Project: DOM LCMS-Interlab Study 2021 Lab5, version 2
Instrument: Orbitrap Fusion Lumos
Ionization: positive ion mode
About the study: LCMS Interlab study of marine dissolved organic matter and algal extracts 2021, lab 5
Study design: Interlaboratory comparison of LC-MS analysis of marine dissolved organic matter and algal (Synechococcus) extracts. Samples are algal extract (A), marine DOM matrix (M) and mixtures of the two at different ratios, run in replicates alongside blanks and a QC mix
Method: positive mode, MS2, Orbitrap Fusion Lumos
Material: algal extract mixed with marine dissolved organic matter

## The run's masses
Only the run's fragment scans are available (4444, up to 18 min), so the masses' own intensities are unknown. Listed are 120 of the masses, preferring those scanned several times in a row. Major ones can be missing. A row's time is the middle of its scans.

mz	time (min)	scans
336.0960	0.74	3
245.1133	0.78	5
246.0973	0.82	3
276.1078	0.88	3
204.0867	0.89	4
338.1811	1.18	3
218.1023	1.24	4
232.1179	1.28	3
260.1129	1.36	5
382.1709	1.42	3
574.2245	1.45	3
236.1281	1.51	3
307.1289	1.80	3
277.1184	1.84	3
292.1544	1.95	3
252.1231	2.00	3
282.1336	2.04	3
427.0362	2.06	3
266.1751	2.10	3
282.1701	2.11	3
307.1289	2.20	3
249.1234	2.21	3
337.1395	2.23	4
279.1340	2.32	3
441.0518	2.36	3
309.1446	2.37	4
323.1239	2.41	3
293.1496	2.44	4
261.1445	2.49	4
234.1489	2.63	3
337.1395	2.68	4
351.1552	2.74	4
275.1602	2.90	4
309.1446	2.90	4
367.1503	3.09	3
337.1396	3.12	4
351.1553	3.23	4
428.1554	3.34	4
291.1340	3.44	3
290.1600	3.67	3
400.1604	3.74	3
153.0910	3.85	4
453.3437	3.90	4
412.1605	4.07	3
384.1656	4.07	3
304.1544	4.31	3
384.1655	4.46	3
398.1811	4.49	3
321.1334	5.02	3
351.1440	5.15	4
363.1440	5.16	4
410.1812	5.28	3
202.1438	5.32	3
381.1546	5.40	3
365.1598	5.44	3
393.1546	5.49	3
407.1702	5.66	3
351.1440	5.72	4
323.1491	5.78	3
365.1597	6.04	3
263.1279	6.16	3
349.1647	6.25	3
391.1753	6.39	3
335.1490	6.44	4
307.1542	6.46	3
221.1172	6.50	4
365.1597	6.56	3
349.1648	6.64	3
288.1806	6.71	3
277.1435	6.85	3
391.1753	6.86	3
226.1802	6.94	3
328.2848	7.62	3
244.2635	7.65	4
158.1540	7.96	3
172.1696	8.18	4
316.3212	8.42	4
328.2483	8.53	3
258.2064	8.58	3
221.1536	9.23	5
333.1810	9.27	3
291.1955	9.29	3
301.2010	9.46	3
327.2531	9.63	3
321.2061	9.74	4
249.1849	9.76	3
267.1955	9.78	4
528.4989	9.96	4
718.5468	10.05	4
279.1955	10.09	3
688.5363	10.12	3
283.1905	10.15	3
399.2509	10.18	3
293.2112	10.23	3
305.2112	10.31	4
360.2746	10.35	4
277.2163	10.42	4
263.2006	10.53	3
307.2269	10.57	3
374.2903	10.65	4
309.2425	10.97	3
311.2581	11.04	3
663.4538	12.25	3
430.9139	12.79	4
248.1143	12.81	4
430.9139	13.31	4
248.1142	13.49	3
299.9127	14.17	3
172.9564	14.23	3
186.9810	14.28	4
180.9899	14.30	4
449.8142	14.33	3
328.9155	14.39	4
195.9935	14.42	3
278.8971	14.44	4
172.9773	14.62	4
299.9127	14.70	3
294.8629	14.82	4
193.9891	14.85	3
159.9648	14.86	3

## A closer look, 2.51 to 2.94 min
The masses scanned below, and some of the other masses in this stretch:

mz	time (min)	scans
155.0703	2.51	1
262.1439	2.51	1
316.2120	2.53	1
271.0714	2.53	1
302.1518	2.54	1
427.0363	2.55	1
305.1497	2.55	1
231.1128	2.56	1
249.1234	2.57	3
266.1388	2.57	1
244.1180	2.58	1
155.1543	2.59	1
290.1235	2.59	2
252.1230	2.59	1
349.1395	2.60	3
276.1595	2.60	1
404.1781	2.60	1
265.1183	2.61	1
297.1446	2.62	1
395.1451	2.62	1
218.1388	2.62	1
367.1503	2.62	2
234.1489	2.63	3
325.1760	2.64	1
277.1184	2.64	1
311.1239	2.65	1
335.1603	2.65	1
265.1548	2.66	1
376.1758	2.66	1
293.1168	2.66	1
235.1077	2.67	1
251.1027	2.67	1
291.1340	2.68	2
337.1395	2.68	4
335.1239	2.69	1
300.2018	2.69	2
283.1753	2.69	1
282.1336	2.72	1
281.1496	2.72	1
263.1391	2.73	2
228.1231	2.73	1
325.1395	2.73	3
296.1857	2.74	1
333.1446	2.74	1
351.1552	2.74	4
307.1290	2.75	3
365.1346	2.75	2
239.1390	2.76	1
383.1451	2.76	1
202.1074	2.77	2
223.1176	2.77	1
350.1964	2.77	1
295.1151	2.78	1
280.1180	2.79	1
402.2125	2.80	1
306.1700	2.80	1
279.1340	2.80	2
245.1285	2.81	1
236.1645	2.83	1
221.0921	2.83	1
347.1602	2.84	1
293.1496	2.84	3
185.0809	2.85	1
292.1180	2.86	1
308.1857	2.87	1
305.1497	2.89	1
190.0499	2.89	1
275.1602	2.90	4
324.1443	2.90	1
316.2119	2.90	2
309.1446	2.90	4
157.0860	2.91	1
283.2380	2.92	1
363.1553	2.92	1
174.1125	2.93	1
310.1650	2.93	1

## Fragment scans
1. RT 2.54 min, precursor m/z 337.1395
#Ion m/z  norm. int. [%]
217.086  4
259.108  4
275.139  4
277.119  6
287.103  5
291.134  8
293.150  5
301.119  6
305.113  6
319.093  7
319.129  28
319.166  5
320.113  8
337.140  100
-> Ion formula probably C16H21N2O6+. (p = 0.85).
Assigned peaks:
217.086 = C13H13O3+
259.108 = C14H15N2O3+ (C2H6O3 lost)
275.139 = C15H19N2O3+ (CH2O3 lost)
287.103 = C15H15N2O4+
293.150 = C15H21N2O4+ (CO2 lost)
301.119 = C16H17N2O4+ (2 H2O lost)
305.113 = C15H17N2O5+ (CH4O lost)
320.113 = C16H18NO6+ (NH3 lost)
337.140 = C16H21N2O6+ precursor

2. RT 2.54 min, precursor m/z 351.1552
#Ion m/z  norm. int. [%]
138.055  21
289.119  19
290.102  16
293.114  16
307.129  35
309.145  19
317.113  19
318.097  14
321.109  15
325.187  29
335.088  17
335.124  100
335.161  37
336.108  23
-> The ion is C17H23N2O6+. A better scan would help confirm this.

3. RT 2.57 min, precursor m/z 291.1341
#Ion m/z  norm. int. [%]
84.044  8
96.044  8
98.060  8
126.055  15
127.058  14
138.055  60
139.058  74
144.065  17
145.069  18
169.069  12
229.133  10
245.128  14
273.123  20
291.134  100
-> Ion formula probably C15H19N2O4+. (p = 0.75).
Assigned peaks:
84.044 = C4H6NO+
96.044 = C5H6NO+
98.060 = C5H8NO+
126.055 = C6H8NO2+
138.055 = C7H8NO2+
144.065 = C6H10NO3+
229.133 = C14H17N2O+ (CH2O3 lost)
245.128 = C14H17N2O2+ (CH2O2 lost)
273.123 = C15H17N2O3+ (H2O lost)
291.134 = C15H19N2O4+ precursor

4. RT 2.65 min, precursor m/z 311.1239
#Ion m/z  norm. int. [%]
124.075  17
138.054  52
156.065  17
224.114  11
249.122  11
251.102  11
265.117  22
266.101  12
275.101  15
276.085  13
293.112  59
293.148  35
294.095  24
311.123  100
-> The ion is C14H19N2O6+. (p = 0.97).
Assigned peaks:
124.075 = C7H10NO+
138.054 = C7H8NO2+
156.065 = C7H10NO3+
224.114 = C11H16N2O3+•
249.122 = C13H17N2O3+ (CH2O3 lost)
251.102 = C12H15N2O4+ (C2H4O2 lost)
265.117 = C13H17N2O4+ (CH2O2 lost)
266.101 = C13H16NO5+ (CH3NO lost)
275.101 = C14H15N2O4+ (2 H2O lost)
293.112 = C14H17N2O5+ (H2O lost)
311.123 = C14H19N2O6+ precursor

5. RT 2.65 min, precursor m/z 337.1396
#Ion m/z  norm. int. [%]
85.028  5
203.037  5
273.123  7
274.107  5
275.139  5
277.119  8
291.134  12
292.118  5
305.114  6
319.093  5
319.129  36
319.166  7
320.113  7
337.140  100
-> Ion formula probably C16H21N2O6+.

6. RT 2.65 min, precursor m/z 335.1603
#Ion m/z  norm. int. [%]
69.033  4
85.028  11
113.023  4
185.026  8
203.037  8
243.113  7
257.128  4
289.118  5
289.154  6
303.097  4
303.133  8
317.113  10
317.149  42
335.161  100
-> Ion formula probably C17H23N2O5+. (p = 0.88).
Assigned peaks:
69.033 = C4H5O+
85.028 = C4H5O2+
113.023 = C5H5O3+
243.113 = C14H15N2O2+ (C3H8O3 lost)
257.128 = C15H17N2O2+ (C2H6O3 lost)
289.118 = C15H17N2O4+ (C2H6O lost)
289.154 = C16H21N2O3+ (CH2O2 lost)
303.133 = C16H19N2O4+ (CH4O lost)
317.149 = C17H21N2O4+ (H2O lost)
335.161 = C17H23N2O5+ precursor

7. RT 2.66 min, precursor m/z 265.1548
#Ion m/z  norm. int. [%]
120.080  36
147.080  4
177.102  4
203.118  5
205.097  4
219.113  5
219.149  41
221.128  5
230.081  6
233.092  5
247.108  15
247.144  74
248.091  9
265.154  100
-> The ion is C14H21N2O3+. (p = 0.98).
Assigned peaks:
120.080 = C8H10N+
147.080 = C10H11O+
177.102 = C10H13N2O+ (C4H8O2 lost)
203.118 = C12H15N2O+ (C2H6O2 lost)
205.097 = C11H13N2O2+ (C3H8O lost)
219.113 = C12H15N2O2+ (C2H6O lost)
219.149 = C13H19N2O+ (CH2O2 lost)
221.128 = C12H17N2O2+ (C2H4O lost)
247.144 = C14H19N2O2+ (H2O lost)
265.154 = C14H21N2O3+ precursor

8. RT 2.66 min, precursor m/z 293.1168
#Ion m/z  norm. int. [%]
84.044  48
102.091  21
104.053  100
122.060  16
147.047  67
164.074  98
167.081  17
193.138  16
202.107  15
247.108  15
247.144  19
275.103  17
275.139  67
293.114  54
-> Ion C11H21N2O5S+, likely [M+H]+ of C11H20N2O5S; structure open. (p = 0.99).
Candidates for C11H20N2O5S [M+H]+, with the chance of each:
16% COC(=O)C(CCSC)NC(=O)CCC(N)C(=O)O (in silico)
84% not listed
Assigned peaks:
84.044 = C4H6NO+
102.091 = C5H12NO+
104.053 = C4H10NS+
122.060 = C7H8NO+
147.047 = C6H11O2S+
164.074 = C6H14NO2S+
167.081 = C8H11N2O2+
202.107 = C9H16NO4+ (C2H5NOS lost)
293.114 = C11H21N2O5S+ precursor

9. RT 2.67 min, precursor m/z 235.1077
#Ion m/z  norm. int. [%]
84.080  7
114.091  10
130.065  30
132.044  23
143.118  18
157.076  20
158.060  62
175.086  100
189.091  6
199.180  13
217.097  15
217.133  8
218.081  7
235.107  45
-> The ion is C12H15N2O3+. (p = 1.00).
Assigned peaks:
84.080 = C5H10N+
114.091 = C6H12NO+
130.065 = C9H8N+
132.044 = C8H6NO+
157.076 = C10H9N2+ (C2H6O3 lost)
158.060 = C10H8NO+ (C2H7NO2 lost)
175.086 = C10H11N2O+ (C2H4O2 lost)
217.097 = C12H13N2O2+ (H2O lost)
218.081 = C12H12NO3+ (NH3 lost)
235.107 = C12H15N2O3+ precursor

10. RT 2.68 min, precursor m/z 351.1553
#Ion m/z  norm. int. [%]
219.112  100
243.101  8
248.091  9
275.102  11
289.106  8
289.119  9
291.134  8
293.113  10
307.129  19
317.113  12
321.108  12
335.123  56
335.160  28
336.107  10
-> The ion is C17H23N2O6+. A better scan would help confirm this. (p = 0.96).
Assigned peaks:
219.112 = C12H15N2O2+
243.101 = C15H15O3+
248.091 = C13H14NO4+
275.102 = C14H15N2O4+ (C3H8O2 lost)
289.106 = C16H17O5+ (CH6N2O lost)
291.134 = C15H19N2O4+ (C2H4O2 lost)
293.113 = C14H17N2O5+ (C3H6O lost)
307.129 = C15H19N2O5+ (C2H4O lost)
317.113 = C16H17N2O5+
321.108 = C15H17N2O6+ (C2H6 lost)
335.123 = C16H19N2O6+ (CH4 lost)

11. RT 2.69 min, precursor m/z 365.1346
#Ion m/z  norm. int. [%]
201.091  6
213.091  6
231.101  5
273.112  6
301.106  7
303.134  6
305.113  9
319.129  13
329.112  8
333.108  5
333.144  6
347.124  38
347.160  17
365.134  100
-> Ion formula probably C17H21N2O7+. (p = 0.76).
Assigned peaks:
201.091 = C13H13O2+
213.091 = C14H13O2+
231.101 = C14H15O3+
273.112 = C16H17O4+ (CH4N2O3 lost)
303.134 = C16H19N2O4+ (CH2O3 lost)
305.113 = C15H17N2O5+ (C2H4O2 lost)
319.129 = C16H19N2O5+ (CH2O2 lost)
329.112 = C17H17N2O5+ (2 H2O lost)
333.108 = C16H17N2O6+ (CH4O lost)
347.124 = C17H19N2O6+ (H2O lost)
365.134 = C17H21N2O7+ precursor

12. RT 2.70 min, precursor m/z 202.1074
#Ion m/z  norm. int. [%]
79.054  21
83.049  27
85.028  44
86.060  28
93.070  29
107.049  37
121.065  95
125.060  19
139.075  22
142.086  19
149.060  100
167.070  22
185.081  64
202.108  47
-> The ion is C9H16NO4+. (p = 0.97).
Assigned peaks:
79.054 = C6H7+
83.049 = C5H7O+
85.028 = C4H5O2+
86.060 = C4H8NO+
93.070 = C7H9+
107.049 = C7H7O+
121.065 = C8H9O+
125.060 = C7H9O2+ (C2H7NO2 lost)
139.075 = C8H11O2+ (CH5NO2 lost)
142.086 = C7H12NO2+ (C2H4O2 lost)
149.060 = C9H9O2+ (2 H2O + NH3 lost)
167.070 = C9H11O3+ (H2O + NH3 lost)
185.081 = C9H13O4+ (NH3 lost)
202.108 = C9H16NO4+ precursor

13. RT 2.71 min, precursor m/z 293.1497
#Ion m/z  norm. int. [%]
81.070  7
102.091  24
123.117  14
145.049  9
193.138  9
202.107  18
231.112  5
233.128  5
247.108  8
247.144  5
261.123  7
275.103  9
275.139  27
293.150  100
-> The ion is C15H21N2O4+. (p = 0.91).
Assigned peaks:
81.070 = C6H9+
102.091 = C5H12NO+
123.117 = C9H15+
145.049 = C6H9O4+
202.107 = C9H16NO4+ (C6H5N lost)
231.112 = C13H15N2O2+ (C2H6O2 lost)
233.128 = C13H17N2O2+ (C2H4O2 lost)
247.108 = C13H15N2O3+ (C2H6O lost)
247.144 = C14H19N2O2+ (CH2O2 lost)
261.123 = C14H17N2O3+ (CH4O lost)
275.139 = C15H19N2O3+ (H2O lost)
293.150 = C15H21N2O4+ precursor

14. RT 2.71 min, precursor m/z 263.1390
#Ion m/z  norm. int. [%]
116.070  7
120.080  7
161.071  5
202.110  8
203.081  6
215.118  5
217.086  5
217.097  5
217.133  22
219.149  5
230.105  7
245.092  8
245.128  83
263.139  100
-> The ion is C14H19N2O3+. (p = 1.00).
Assigned peaks:
116.070 = C5H10NO2+
120.080 = C8H10N+
161.071 = C9H9N2O+
202.110 = C12H14N2O+•
203.081 = C11H11N2O2+ (C3H8O lost)
215.118 = C13H15N2O+ (CH4O2 lost)
217.086 = C13H13O3+ (CH6N2 lost)
217.097 = C12H13N2O2+ (C2H6O lost)
217.133 = C13H17N2O+ (CH2O2 lost)
219.149 = C13H19N2O+ (CO2 lost)
245.128 = C14H17N2O2+ (H2O lost)
263.139 = C14H19N2O3+ precursor

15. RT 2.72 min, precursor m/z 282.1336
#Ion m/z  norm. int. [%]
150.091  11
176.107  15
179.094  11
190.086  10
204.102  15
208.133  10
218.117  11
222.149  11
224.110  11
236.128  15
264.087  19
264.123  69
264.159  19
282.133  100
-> Ion C14H20NO5+, likely [M+H]+ of C14H19NO5; structure open. (p = 0.91).
Assigned peaks:
150.091 = C9H12NO+
176.107 = C11H14NO+
179.094 = C10H13NO2+•
190.086 = C11H12NO2+ (C3H8O3 lost)
204.102 = C12H14NO2+ (C2H6O3 lost)
208.133 = C12H18NO2+ (C2H2O3 lost)
218.117 = C13H16NO2+ (CH2O2 + H2O lost)
236.128 = C13H18NO3+ (CH2O2 lost)
264.123 = C14H18NO4+ (H2O lost)
282.133 = C14H20NO5+ precursor

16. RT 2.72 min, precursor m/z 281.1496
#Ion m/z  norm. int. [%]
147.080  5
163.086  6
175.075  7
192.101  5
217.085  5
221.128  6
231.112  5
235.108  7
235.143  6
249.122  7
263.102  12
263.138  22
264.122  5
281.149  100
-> Ion C14H21N2O4+, likely [M+H]+ of C14H20N2O4; structure open. (p = 0.75).
Assigned peaks:
147.080 = C10H11O+
163.086 = C9H11N2O+
175.075 = C11H11O2+
192.101 = C11H14NO2+ (C3H7NO2 lost)
217.085 = C13H13O3+
221.128 = C12H17N2O2+ (C2H4O2 lost)
231.112 = C13H15N2O2+
235.108 = C12H15N2O3+ (C2H6O lost)
235.143 = C13H19N2O2+ (CH2O2 lost)
249.122 = C13H17N2O3+ (CH4O lost)
263.138 = C14H19N2O3+ (H2O lost)
264.122 = C14H18NO4+ (NH3 lost)
281.149 = C14H21N2O4+ precursor

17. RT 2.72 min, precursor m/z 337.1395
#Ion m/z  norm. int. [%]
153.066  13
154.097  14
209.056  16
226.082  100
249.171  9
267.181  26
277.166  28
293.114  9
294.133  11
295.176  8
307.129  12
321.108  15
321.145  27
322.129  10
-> Ion formula probably C16H21N2O6+. A better scan would help confirm this.

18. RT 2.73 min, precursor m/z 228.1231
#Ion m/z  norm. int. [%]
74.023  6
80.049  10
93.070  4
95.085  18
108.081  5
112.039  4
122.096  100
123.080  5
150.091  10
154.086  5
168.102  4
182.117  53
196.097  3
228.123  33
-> Ion C11H18NO4+, likely [M+H]+ of C11H17NO4; structure open. (p = 0.91).
Candidates for C11H17NO4 [M+H]+, with the chance of each:
15% C=C(C)C1CNC(C(=O)O)C1CC(=O)OC (in silico)
85% not listed
Assigned peaks:
74.023 = C2H4NO2+
80.049 = C5H6N+
95.085 = C7H11+
108.081 = C7H10N+
112.039 = C5H6NO2+
122.096 = C8H12N+
123.080 = C8H11O+
150.091 = C9H12NO+ (C2H6O3 lost)
154.086 = C8H12NO2+ (C3H6O2 lost)
182.117 = C10H16NO2+ (CH2O2 lost)
228.123 = C11H18NO4+ precursor

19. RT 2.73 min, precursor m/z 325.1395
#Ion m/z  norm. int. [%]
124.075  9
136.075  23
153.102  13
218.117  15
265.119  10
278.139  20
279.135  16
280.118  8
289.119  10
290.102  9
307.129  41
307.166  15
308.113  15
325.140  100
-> The ion is C15H21N2O6+. (p = 0.99).
Assigned peaks:
124.075 = C7H10NO+
136.075 = C8H10NO+
153.102 = C8H13N2O+
218.117 = C13H16NO2+
280.118 = C14H18NO5+ (CH3NO lost)
289.119 = C15H17N2O4+ (2 H2O lost)
290.102 = C15H16NO5+ (H2O + NH3 lost)
308.113 = C15H18NO6+ (NH3 lost)
325.140 = C15H21N2O6+ precursor

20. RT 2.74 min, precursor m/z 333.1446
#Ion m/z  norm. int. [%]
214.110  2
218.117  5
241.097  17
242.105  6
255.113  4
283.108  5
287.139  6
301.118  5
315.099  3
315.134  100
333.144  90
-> The ion is C17H21N2O5+. (p = 1.00).
Assigned peaks:
218.117 = C13H16NO2+
241.097 = C14H13N2O2+ (C3H8O3 lost)
255.113 = C15H15N2O2+ (C2H6O3 lost)
283.108 = C16H15N2O3+
287.139 = C16H19N2O3+ (CH2O2 lost)
301.118 = C16H17N2O4+ (CH4O lost)
315.134 = C17H19N2O4+ (H2O lost)
333.144 = C17H21N2O5+ precursor

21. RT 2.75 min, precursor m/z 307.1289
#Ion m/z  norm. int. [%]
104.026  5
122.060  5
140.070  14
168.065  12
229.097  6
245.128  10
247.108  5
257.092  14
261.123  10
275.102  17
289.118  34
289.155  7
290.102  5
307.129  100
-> The ion is C15H19N2O5+. (p = 1.00).
Assigned peaks:
104.026 = C7H4O+•
122.060 = C7H8NO+
140.070 = C7H10NO2+
168.065 = C8H10NO3+
229.097 = C13H13N2O2+ (C2H6O3 lost)
245.128 = C14H17N2O2+ (CH2O3 lost)
247.108 = C13H15N2O3+ (C2H4O2 lost)
257.092 = C14H13N2O3+
261.123 = C14H17N2O3+ (CH2O2 lost)
275.102 = C14H15N2O4+ (CH4O lost)
289.118 = C15H17N2O4+ (H2O lost)
290.102 = C15H16NO5+ (NH3 lost)
307.129 = C15H19N2O5+ precursor

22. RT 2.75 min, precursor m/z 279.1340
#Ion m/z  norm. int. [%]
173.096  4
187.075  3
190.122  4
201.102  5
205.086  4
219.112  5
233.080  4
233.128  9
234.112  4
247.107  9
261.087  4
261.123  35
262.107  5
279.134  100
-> Ion formula probably C14H19N2O4+. (p = 0.90).
Assigned peaks:
173.096 = C12H13O+
187.075 = C12H11O2+ (C2H8N2O2 lost)
190.122 = C12H16NO+ (C2H3NO3 lost)
201.102 = C12H13N2O+ (C2H6O3 lost)
205.086 = C12H13O3+ (C2H6N2O lost)
219.112 = C12H15N2O2+ (C2H4O2 lost)
233.080 = C13H13O4+ (CH6N2 lost)
233.128 = C13H17N2O2+ (CH2O2 lost)
234.112 = C13H16NO3+ (CH3NO lost)
247.107 = C13H15N2O3+ (CH4O lost)
261.123 = C14H17N2O3+ (H2O lost)
262.107 = C14H16NO4+ (NH3 lost)
279.134 = C14H19N2O4+ precursor

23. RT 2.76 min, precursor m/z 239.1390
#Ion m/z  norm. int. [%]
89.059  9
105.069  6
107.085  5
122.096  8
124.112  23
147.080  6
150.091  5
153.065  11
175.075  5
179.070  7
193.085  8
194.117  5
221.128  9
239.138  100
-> Ion C12H19N2O3+, likely [M+H]+ of C12H18N2O3; structure open. (p = 0.74).
Assigned peaks:
105.069 = C8H9+
107.085 = C8H11+
122.096 = C8H12N+
124.112 = C8H14N+
147.080 = C10H11O+ (C2H8N2O2 lost)
150.091 = C9H12NO+ (C3H7NO2 lost)
153.065 = C7H9N2O2+ (C5H10O lost)
175.075 = C11H11O2+
179.070 = C10H11O3+ (C2H8N2 lost)
193.085 = C11H13O3+ (CH6N2 lost)
194.117 = C11H16NO2+ (CH3NO lost)
221.128 = C12H17N2O2+ (H2O lost)
239.138 = C12H19N2O3+ precursor

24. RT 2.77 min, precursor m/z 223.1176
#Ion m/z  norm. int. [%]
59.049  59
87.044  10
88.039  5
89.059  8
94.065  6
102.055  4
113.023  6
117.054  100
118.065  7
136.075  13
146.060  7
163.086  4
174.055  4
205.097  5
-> Ion C9H19O6+, likely [M+H]+ of C9H18O6; structure open. (p = 0.99).
Assigned peaks:
59.049 = C3H7O+
87.044 = C4H7O2+
89.059 = C4H9O2+
113.023 = C5H5O3+
117.054 = C5H9O3+

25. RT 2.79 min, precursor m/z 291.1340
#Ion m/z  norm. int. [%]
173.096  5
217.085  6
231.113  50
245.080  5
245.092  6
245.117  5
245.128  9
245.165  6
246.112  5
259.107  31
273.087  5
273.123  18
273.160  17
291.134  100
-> The ion is C15H19N2O4+. (p = 1.00).
Assigned peaks:
173.096 = C12H13O+
217.085 = C13H13O3+ (C2H6N2O lost)
231.113 = C13H15N2O2+ (C2H4O2 lost)
245.080 = C14H13O4+ (CH6N2 lost)
245.092 = C13H13N2O3+ (C2H6O lost)
245.128 = C14H17N2O2+ (CH2O2 lost)
246.112 = C14H16NO3+ (CH3NO lost)
259.107 = C14H15N2O3+ (CH4O lost)
273.123 = C15H17N2O3+ (H2O lost)
291.134 = C15H19N2O4+ precursor

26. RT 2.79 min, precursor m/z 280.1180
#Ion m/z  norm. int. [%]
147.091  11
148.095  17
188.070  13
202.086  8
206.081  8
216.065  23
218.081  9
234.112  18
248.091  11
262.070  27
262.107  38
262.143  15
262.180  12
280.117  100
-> The ion is C14H18NO5+. (p = 0.99).
Assigned peaks:
188.070 = C11H10NO2+ (C3H8O3 lost)
202.086 = C12H12NO2+ (C2H6O3 lost)
206.081 = C11H12NO3+ (C3H6O2 lost)
216.065 = C12H10NO3+
218.081 = C12H12NO3+ (C2H6O2 lost)
234.112 = C13H16NO3+ (CH2O2 lost)
248.091 = C13H14NO4+ (CH4O lost)
262.107 = C14H16NO4+ (H2O lost)
280.117 = C14H18NO5+ precursor

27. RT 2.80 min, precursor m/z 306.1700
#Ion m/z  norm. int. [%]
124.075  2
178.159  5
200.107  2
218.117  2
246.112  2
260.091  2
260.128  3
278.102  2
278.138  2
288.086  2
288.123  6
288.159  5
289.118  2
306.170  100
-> Ion formula probably C17H24NO4+. (p = 0.87).
Assigned peaks:
124.075 = C7H10NO+
178.159 = C12H20N+
200.107 = C13H14NO+
218.117 = C13H16NO2+ (C4H8O2 lost)
246.112 = C14H16NO3+ (C3H8O lost)
260.128 = C15H18NO3+ (C2H6O lost)
278.138 = C15H20NO4+ (C2H4 lost)
288.159 = C17H22NO3+ (H2O lost)
306.170 = C17H24NO4+ precursor

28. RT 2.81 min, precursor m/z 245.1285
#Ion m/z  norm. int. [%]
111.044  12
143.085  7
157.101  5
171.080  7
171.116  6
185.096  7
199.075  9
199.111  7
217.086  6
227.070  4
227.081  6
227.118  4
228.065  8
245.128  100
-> The ion is C14H17N2O2+. (p = 0.99).
Assigned peaks:
111.044 = C6H7O2+
143.085 = C11H11+
157.101 = C12H13+ (C2H4N2O2 lost)
171.080 = C12H11O+ (C2H6N2O lost)
171.116 = C13H15+ (CH2N2O2 lost)
185.096 = C13H13O+ (CH4N2O lost)
199.075 = C13H11O2+ (CH6N2 lost)
227.118 = C14H15N2O+ (H2O lost)
245.128 = C14H17N2O2+ precursor

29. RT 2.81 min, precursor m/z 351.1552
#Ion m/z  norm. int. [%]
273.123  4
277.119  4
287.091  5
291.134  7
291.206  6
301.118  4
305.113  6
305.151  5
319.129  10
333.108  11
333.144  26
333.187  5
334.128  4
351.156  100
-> The ion is C17H23N2O6+. (p = 0.98).
Assigned peaks:
273.123 = C15H17N2O3+ (C2H6O3 lost)
287.091 = C16H15O5+
291.134 = C15H19N2O4+ (C2H4O2 lost)
301.118 = C16H17N2O4+
305.113 = C15H17N2O5+ (C2H6O lost)
319.129 = C16H19N2O5+ (CH4O lost)
333.144 = C17H21N2O5+ (H2O lost)
334.128 = C17H20NO6+ (NH3 lost)
351.156 = C17H23N2O6+ precursor

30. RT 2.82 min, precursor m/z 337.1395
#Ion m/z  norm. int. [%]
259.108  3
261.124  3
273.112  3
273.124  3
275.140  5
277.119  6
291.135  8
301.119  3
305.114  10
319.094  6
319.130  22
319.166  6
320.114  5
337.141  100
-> The ion is C16H21N2O6+.

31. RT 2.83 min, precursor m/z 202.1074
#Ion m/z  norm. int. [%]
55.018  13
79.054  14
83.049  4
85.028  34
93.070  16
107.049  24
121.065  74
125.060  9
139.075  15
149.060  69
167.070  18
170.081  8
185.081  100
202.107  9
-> The ion is C9H16NO4+. (p = 1.00).
Assigned peaks:
55.018 = C3H3O+
79.054 = C6H7+
83.049 = C5H7O+
85.028 = C4H5O2+
93.070 = C7H9+
107.049 = C7H7O+
121.065 = C8H9O+
125.060 = C7H9O2+ (C2H7NO2 lost)
139.075 = C8H11O2+ (CH5NO2 lost)
149.060 = C9H9O2+ (2 H2O + NH3 lost)
167.070 = C9H11O3+ (H2O + NH3 lost)
170.081 = C8H12NO3+ (CH4O lost)
185.081 = C9H13O4+ (NH3 lost)
202.107 = C9H16NO4+ precursor

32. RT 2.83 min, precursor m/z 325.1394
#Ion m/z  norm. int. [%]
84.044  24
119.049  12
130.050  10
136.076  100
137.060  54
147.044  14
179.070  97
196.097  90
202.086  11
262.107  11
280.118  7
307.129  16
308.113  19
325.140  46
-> Level 3: related to the [M+H]+ ion of Glutamyltyrosine, NC(CCC(O)=NC(Cc1ccc(O)cc1)C(=O)O)C(=O)O, with +CH2 (+14.0157 Da). 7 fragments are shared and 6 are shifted. Ion C15H21N2O6+, neutral C15H20N2O6. Most simply one more CH2 (methylated form or homolog), position undetermined. The scaffold is a hypothesis.
Assigned peaks:
84.044 = C4H6NO+
119.049 = C8H7O+
130.050 = C5H8NO3+
136.076 = C8H10NO+
137.060 = C8H9O2+
147.044 = C9H7O2+
179.070 = C10H11O3+
196.097 = C10H14NO3+
202.086 = C12H12NO2+
262.107 = C14H16NO4+ (CH5NO2 lost)
307.129 = C15H19N2O5+ (H2O lost)
308.113 = C15H18NO6+ (NH3 lost)
325.140 = C15H21N2O6+ precursor

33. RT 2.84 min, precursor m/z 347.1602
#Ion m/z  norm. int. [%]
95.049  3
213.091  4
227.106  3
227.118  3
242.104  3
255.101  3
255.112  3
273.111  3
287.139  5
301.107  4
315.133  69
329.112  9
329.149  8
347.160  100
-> The ion is C18H23N2O5+. (p = 0.99).
Assigned peaks:
95.049 = C6H7O+
213.091 = C14H13O2+
227.106 = C15H15O2+
227.118 = C14H15N2O+
255.101 = C16H15O3+ (C2H8N2O2 lost)
255.112 = C15H15N2O2+ (C3H8O3 lost)
273.111 = C16H17O4+ (C2H6N2O lost)
287.139 = C16H19N2O3+ (C2H4O2 lost)
301.107 = C17H17O5+ (CH6N2 lost)
315.133 = C17H19N2O4+ (CH4O lost)
329.149 = C18H21N2O4+ (H2O lost)
347.160 = C18H23N2O5+ precursor

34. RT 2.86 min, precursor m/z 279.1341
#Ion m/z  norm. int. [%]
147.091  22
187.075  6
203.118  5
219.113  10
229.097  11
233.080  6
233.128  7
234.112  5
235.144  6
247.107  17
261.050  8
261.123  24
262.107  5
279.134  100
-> The ion is C14H19N2O4+. May be an in-source fragment. (p = 0.95).
Assigned peaks:
147.091 = C9H11N2+
187.075 = C12H11O2+ (C2H8N2O2 lost)
203.118 = C12H15N2O+ (C2H4O3 lost)
219.113 = C12H15N2O2+ (C2H4O2 lost)
229.097 = C13H13N2O2+
233.080 = C13H13O4+ (CH6N2 lost)
233.128 = C13H17N2O2+ (CH2O2 lost)
234.112 = C13H16NO3+ (CH3NO lost)
235.144 = C13H19N2O2+ (CO2 lost)
247.107 = C13H15N2O3+ (CH4O lost)
261.123 = C14H17N2O3+ (H2O lost)
262.107 = C14H16NO4+ (NH3 lost)
279.134 = C14H19N2O4+ precursor

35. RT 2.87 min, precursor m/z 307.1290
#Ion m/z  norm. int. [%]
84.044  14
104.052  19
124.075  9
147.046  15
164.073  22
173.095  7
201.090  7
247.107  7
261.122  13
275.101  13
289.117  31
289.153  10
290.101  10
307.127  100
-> The ion is C15H19N2O5+. (p = 0.90).
Assigned peaks:
84.044 = C4H6NO+
124.075 = C7H10NO+
173.095 = C12H13O+
201.090 = C13H13O2+
247.107 = C13H15N2O3+ (C2H4O2 lost)
261.122 = C14H17N2O3+ (CH2O2 lost)
290.101 = C15H16NO5+ (NH3 lost)
307.127 = C15H19N2O5+ precursor

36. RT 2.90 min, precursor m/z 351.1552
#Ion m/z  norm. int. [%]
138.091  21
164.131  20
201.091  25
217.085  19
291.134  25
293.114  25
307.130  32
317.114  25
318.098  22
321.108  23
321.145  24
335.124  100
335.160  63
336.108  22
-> The ion is C17H23N2O6+. A better scan would help confirm this. (p = 0.96).
Assigned peaks:
138.091 = C8H12NO+
164.131 = C10H16N2+•
201.091 = C13H13O2+
217.085 = C13H13O3+
291.134 = C15H19N2O4+ (C2H4O2 lost)
321.108 = C15H17N2O6+ (C2H6 lost)
335.124 = C16H19N2O6+ (CH4 lost)

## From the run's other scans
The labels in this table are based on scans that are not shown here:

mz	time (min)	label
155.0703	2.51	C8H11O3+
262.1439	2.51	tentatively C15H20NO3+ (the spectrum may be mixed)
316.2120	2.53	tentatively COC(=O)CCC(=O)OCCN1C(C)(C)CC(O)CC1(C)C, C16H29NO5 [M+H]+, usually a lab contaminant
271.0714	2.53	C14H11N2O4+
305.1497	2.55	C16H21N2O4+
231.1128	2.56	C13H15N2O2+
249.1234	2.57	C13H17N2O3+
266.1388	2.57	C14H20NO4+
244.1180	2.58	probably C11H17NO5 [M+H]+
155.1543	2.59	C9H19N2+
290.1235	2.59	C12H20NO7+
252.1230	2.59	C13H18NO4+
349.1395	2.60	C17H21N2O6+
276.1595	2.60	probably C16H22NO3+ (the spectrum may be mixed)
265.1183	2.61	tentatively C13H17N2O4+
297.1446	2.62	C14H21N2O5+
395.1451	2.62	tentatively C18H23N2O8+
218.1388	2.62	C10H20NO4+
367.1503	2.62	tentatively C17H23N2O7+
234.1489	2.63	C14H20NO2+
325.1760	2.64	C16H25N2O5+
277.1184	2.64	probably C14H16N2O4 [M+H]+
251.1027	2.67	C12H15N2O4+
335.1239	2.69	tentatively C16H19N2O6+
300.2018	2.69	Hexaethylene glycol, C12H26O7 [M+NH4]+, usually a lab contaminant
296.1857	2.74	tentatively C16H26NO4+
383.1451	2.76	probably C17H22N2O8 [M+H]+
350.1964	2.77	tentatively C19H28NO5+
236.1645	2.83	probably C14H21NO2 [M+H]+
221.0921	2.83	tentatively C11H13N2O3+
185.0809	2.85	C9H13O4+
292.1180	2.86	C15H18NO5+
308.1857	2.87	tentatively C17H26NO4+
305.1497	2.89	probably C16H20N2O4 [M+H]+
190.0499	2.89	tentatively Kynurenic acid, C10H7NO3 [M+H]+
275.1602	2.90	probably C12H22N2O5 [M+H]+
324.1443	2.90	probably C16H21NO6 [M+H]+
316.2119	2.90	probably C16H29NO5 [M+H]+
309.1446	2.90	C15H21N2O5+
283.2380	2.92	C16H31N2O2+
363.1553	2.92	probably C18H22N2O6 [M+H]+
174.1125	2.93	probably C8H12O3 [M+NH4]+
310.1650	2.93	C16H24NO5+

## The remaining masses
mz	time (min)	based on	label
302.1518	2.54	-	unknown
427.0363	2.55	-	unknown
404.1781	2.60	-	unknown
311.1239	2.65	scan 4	C14H19N2O6+
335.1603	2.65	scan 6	tentatively C17H23N2O5+
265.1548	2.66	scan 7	C14H21N2O3+
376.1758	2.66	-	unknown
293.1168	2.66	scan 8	probably C11H20N2O5S [M+H]+
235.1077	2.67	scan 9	C12H15N2O3+
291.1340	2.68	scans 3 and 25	tentatively C15H19N2O4+
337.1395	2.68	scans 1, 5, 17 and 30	tentatively C16H21N2O6+
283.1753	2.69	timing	probably [M+H]+ of the molecule that gives 300.2018 (Hexaethylene glycol), usually a lab contaminant
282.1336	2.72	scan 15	probably C14H19NO5 [M+H]+
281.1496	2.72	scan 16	probably C14H20N2O4 [M+H]+
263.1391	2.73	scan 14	C14H19N2O3+
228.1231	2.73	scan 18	probably C11H17NO4 [M+H]+
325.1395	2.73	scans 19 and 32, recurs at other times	probably C15H20N2O6 [M+H]+ (perhaps background, or a peak's tail)
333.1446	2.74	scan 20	C17H21N2O5+
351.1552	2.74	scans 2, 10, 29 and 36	probably C17H23N2O6+
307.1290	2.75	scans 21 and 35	C15H19N2O5+
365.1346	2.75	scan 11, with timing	probably [M+H-H2O]+ of the molecule that gives 383.1451 (C17H22N2O8)
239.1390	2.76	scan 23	probably C12H18N2O3 [M+H]+
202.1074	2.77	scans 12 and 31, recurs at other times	C9H16NO4+ (perhaps background, or a peak's tail)
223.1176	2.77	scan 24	probably C9H18O6 [M+H]+
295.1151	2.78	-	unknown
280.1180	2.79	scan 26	C14H18NO5+
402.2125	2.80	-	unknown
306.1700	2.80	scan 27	tentatively C17H24NO4+
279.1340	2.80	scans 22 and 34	tentatively C14H19N2O4+
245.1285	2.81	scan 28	C14H17N2O2+
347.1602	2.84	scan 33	C18H23N2O5+
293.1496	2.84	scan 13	C15H21N2O4+
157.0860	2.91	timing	probably [M+H]+ of the molecule that gives 174.1125 (C8H12O3)

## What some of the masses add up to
- At 2.69 min, 2 masses probably come from one molecule, Hexaethylene glycol (C12H26O7), usually a lab contaminant: 300.2018 [M+NH4]+ and 283.1753 [M+H]+.
- At 2.76 min, 2 masses probably come from one molecule, C17H22N2O8: 383.1451 [M+H]+ and 365.1346 [M+H-H2O]+.
- At 2.93 min, 2 masses probably come from one molecule, C8H12O3: 174.1125 [M+NH4]+ and 157.0860 [M+H]+.